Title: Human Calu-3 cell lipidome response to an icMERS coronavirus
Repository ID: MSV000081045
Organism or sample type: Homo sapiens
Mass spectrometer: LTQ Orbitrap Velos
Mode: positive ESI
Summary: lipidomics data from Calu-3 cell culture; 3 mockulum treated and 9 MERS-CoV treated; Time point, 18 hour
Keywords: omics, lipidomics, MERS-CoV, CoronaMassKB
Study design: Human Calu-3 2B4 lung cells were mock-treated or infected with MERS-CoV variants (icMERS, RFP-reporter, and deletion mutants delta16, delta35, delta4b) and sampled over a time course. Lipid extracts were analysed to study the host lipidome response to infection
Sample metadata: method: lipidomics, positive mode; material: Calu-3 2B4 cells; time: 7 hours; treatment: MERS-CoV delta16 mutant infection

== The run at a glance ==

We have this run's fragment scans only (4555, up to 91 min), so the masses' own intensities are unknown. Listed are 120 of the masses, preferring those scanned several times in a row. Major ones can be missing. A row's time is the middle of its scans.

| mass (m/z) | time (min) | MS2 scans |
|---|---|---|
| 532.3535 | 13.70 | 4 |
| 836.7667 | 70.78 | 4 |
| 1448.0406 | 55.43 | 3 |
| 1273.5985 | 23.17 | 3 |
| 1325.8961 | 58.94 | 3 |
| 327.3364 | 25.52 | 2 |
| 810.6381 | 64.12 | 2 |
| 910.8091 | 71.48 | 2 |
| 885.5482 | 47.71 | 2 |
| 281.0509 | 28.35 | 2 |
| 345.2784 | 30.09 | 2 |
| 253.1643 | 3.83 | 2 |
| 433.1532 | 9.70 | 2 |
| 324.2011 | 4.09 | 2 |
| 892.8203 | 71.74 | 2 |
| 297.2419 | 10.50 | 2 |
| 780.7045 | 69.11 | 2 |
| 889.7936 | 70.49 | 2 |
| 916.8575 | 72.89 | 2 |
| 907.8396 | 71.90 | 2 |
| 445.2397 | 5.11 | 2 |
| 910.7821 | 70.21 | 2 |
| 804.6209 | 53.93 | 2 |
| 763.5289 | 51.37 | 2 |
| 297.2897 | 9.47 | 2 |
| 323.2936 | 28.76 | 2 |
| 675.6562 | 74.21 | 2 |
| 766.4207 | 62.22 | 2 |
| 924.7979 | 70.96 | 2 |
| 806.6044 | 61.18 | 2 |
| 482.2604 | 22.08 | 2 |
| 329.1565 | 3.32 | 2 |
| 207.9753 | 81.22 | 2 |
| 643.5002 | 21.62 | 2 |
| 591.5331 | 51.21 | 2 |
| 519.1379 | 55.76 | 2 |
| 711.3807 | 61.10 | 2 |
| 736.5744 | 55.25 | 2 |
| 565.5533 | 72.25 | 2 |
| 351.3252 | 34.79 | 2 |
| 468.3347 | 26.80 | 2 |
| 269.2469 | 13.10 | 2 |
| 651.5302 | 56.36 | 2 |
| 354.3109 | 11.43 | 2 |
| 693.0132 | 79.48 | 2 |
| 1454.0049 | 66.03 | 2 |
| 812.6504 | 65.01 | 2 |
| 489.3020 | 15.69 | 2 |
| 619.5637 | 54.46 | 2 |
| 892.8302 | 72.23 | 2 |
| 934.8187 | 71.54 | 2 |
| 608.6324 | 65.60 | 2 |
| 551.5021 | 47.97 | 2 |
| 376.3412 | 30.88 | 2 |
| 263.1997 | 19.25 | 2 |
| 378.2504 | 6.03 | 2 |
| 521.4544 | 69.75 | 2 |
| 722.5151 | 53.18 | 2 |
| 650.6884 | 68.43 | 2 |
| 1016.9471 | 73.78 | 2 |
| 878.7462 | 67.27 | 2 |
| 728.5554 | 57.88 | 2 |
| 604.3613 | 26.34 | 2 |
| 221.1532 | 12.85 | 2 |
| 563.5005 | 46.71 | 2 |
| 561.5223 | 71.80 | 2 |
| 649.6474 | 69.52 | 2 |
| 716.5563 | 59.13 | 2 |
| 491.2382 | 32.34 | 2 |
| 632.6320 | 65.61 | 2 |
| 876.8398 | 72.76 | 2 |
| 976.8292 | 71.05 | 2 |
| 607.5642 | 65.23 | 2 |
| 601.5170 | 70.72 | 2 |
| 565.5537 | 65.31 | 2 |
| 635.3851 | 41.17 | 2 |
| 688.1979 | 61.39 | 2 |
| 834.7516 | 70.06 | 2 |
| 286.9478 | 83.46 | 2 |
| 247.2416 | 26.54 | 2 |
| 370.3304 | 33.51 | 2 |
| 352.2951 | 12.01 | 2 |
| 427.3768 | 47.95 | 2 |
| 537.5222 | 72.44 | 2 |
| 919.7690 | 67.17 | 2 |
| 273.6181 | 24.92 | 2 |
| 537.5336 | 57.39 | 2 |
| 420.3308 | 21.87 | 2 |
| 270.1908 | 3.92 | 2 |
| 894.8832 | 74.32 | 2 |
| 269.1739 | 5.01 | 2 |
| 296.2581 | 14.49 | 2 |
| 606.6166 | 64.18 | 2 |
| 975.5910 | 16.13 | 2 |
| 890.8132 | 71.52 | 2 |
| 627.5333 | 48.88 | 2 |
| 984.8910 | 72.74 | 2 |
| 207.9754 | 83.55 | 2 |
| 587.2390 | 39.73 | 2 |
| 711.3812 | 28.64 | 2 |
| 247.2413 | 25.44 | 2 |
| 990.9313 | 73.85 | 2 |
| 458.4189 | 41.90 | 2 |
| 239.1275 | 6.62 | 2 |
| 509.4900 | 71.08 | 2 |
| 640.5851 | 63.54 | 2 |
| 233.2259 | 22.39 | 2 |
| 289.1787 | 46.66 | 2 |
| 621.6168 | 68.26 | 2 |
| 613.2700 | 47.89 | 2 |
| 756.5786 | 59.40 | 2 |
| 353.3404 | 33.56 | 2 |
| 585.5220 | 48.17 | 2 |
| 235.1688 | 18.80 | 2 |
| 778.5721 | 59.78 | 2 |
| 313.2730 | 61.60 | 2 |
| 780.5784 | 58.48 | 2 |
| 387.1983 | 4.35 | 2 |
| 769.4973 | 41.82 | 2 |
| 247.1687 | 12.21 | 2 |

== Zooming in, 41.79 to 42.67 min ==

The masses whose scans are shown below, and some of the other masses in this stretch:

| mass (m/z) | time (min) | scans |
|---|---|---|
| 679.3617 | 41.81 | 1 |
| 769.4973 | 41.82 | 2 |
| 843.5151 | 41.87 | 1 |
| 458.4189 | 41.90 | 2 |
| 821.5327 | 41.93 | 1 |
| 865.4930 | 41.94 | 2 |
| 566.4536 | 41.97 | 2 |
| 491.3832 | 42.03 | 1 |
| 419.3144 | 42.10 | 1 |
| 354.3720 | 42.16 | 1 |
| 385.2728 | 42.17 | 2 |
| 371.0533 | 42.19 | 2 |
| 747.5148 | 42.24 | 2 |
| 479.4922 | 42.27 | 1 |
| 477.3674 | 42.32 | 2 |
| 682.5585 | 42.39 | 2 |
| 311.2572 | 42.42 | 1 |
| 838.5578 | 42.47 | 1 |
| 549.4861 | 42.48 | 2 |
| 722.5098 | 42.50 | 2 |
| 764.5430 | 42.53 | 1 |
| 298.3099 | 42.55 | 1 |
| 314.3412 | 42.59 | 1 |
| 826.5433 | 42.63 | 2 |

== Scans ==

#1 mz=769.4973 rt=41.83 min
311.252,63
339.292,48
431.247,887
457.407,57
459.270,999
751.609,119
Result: Best ion formula, uncertain: C40H75NaO10P+. Another ion of the same compound would help confirm this. Some main peaks are unassigned, so the spectrum may be mixed.

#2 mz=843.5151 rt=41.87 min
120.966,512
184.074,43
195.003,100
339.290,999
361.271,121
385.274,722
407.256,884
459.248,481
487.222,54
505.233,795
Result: Best ion formula, uncertain: C46H77NaO10P+.
Peaks:
  505.233 C25H39NaO7P+
  487.222 C25H37NaO6P+
  459.248 C21H41NaO7P+
  385.274 C25H37O3+
  361.271 C21H38NaO3+
  339.290 C21H39O3+
  195.003 C3H9NaO6P+

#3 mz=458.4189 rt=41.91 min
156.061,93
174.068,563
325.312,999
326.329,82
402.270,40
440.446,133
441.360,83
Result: Ion formula C27H56NO4+; adduct and structure open. This scan alone may not settle the call.

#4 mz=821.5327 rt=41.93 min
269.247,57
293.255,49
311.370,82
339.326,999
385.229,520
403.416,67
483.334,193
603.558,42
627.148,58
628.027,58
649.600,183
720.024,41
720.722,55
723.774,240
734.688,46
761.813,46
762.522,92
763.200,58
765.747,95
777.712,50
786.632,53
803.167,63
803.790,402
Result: Likely formula C46H77O10P ([M+H]+, ion C46H78O10P+). This scan alone may not settle the call. Confidence 0.74.
Peaks:
  483.334 C27H47O7+
  339.326 C22H43O2+
  269.247 C17H33O2+

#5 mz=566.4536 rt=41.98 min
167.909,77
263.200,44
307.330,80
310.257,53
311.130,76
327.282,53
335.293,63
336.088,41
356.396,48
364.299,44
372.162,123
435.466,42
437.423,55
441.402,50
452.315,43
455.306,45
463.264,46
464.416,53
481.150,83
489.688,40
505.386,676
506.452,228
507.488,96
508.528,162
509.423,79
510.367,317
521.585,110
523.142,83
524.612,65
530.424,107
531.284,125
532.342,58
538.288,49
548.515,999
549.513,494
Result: Ion formula C30H65NO6P+; adduct and structure open. This scan alone may not settle the call. Some main peaks are unassigned, so the spectrum may be mixed.

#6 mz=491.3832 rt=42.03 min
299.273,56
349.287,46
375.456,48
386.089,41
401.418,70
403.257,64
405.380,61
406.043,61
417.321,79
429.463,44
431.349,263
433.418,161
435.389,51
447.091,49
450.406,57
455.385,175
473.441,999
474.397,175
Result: Best ion formula, uncertain: C29H51N2O4+. This scan alone may not settle the call.

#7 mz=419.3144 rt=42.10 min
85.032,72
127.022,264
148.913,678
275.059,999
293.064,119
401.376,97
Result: Best ion formula, uncertain: C26H43O4+. This scan alone may not settle the call. Some main peaks are unassigned, so the spectrum may be mixed.

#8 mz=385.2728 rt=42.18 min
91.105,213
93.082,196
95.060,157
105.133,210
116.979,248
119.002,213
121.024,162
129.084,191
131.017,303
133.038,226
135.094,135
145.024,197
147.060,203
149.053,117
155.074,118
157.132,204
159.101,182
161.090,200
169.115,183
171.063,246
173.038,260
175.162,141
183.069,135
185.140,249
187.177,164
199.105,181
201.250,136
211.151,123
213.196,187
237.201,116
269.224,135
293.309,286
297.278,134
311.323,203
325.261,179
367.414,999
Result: Ion formula C25H37O3+; adduct and structure open. This scan alone may not settle the call. Some main peaks are unassigned, so the spectrum may be mixed.

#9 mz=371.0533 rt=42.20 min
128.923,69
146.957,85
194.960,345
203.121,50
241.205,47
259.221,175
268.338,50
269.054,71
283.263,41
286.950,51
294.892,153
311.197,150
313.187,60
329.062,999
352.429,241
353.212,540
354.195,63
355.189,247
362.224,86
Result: Reads as metal adduct ion. This scan alone may not settle the call. Confidence 0.76.

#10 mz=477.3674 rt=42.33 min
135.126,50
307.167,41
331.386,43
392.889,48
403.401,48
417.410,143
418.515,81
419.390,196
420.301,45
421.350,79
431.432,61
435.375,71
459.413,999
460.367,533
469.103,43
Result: Best ion formula, uncertain: C28H49N2O4+. This scan alone may not settle the call.

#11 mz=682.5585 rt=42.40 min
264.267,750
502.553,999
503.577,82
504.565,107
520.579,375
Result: Best ion formula, uncertain: C40H76NO7+.

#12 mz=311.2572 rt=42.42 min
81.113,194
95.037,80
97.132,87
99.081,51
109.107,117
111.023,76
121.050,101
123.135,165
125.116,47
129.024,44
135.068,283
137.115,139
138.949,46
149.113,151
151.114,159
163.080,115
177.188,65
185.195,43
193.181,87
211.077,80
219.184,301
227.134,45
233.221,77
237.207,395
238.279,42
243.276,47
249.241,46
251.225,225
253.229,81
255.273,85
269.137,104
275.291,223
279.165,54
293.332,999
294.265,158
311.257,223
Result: Ion formula C19H35O3+; adduct and structure open. This scan alone may not settle the call. Some main peaks are unassigned, so the spectrum may be mixed.

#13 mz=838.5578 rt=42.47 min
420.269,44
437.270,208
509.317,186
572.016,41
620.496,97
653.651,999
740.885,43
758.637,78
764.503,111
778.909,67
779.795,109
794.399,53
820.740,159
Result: Best ion formula, uncertain: C46H81NO10P+. Some main peaks are unassigned, so the spectrum may be mixed.

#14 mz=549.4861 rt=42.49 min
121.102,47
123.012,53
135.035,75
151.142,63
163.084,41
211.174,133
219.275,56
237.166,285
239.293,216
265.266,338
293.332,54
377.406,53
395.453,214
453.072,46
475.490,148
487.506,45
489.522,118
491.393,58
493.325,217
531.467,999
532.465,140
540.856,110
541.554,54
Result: Best ion formula, uncertain: C35H65O4+. This scan alone may not settle the call.

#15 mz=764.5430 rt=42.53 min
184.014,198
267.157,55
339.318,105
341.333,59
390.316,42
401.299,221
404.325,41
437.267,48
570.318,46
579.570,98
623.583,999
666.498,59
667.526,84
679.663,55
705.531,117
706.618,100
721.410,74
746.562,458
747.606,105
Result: Best ion formula, uncertain: C40H79NO10P+. Confidence 0.56.
Peaks:
  667.526 C36H76O8P+ (C4H3NO2 lost)
  579.570 C38H75O3+
  437.267 C21H42O7P+
  390.316 C28H40N+

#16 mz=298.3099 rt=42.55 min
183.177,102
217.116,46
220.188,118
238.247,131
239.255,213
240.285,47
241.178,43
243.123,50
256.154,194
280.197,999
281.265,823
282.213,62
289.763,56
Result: Best ion formula, uncertain: C19H40NO+. Some main peaks are unassigned, so the spectrum may be mixed.

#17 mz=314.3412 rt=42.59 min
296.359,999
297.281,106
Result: Best ion formula, uncertain: C20H44NO+. This scan alone may not settle the call. Some main peaks are unassigned, so the spectrum may be mixed.

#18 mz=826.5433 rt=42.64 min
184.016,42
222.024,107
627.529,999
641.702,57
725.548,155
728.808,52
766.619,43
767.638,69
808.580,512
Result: Best ion formula, uncertain: C41H81NO13P+. Another ion of the same compound would help confirm this.

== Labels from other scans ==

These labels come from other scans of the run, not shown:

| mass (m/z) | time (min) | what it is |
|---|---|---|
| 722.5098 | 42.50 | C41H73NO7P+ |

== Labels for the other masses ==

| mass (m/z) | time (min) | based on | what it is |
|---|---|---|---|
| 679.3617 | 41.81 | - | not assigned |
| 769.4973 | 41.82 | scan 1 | tentatively C40H75NaO10P+ (the spectrum may be mixed) |
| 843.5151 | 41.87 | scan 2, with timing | probably [M+Na]+ of the molecule that gives 821.5327 (C46H77O10P) |
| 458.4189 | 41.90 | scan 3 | probably C27H56NO4+ |
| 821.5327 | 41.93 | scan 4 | probably C46H77O10P [M+H]+ |
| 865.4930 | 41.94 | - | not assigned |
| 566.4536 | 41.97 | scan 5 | probably C30H65NO6P+ (the spectrum may be mixed) |
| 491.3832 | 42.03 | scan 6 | tentatively C29H51N2O4+ |
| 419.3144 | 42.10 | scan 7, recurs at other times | tentatively C26H43O4+ (the spectrum may be mixed) (perhaps background, or a peak's tail) |
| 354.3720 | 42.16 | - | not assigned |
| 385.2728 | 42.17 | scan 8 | probably C25H37O3+ (the spectrum may be mixed) |
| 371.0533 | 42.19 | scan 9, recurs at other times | probably a metal adduct ion (perhaps background, or a peak's tail) |
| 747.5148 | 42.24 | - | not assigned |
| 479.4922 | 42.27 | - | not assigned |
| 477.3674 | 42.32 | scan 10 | tentatively C28H49N2O4+ |
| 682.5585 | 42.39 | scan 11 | tentatively C40H76NO7+ |
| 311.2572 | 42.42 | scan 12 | probably C19H35O3+ (the spectrum may be mixed) |
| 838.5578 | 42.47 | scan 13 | tentatively C46H81NO10P+ (the spectrum may be mixed) |
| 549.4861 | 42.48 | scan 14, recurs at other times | tentatively C35H65O4+ (perhaps background, or a peak's tail) |
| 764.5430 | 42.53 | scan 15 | tentatively C40H79NO10P+ |
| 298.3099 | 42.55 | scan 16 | tentatively C19H40NO+ (the spectrum may be mixed) |
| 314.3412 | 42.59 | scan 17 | tentatively C20H44NO+ (the spectrum may be mixed) |
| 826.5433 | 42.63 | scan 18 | tentatively C41H81NO13P+ |

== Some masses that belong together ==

- At 41.93 min, 2 masses probably come from one molecule, C46H77O10P: 821.5327 [M+H]+ and 843.5151 [M+Na]+.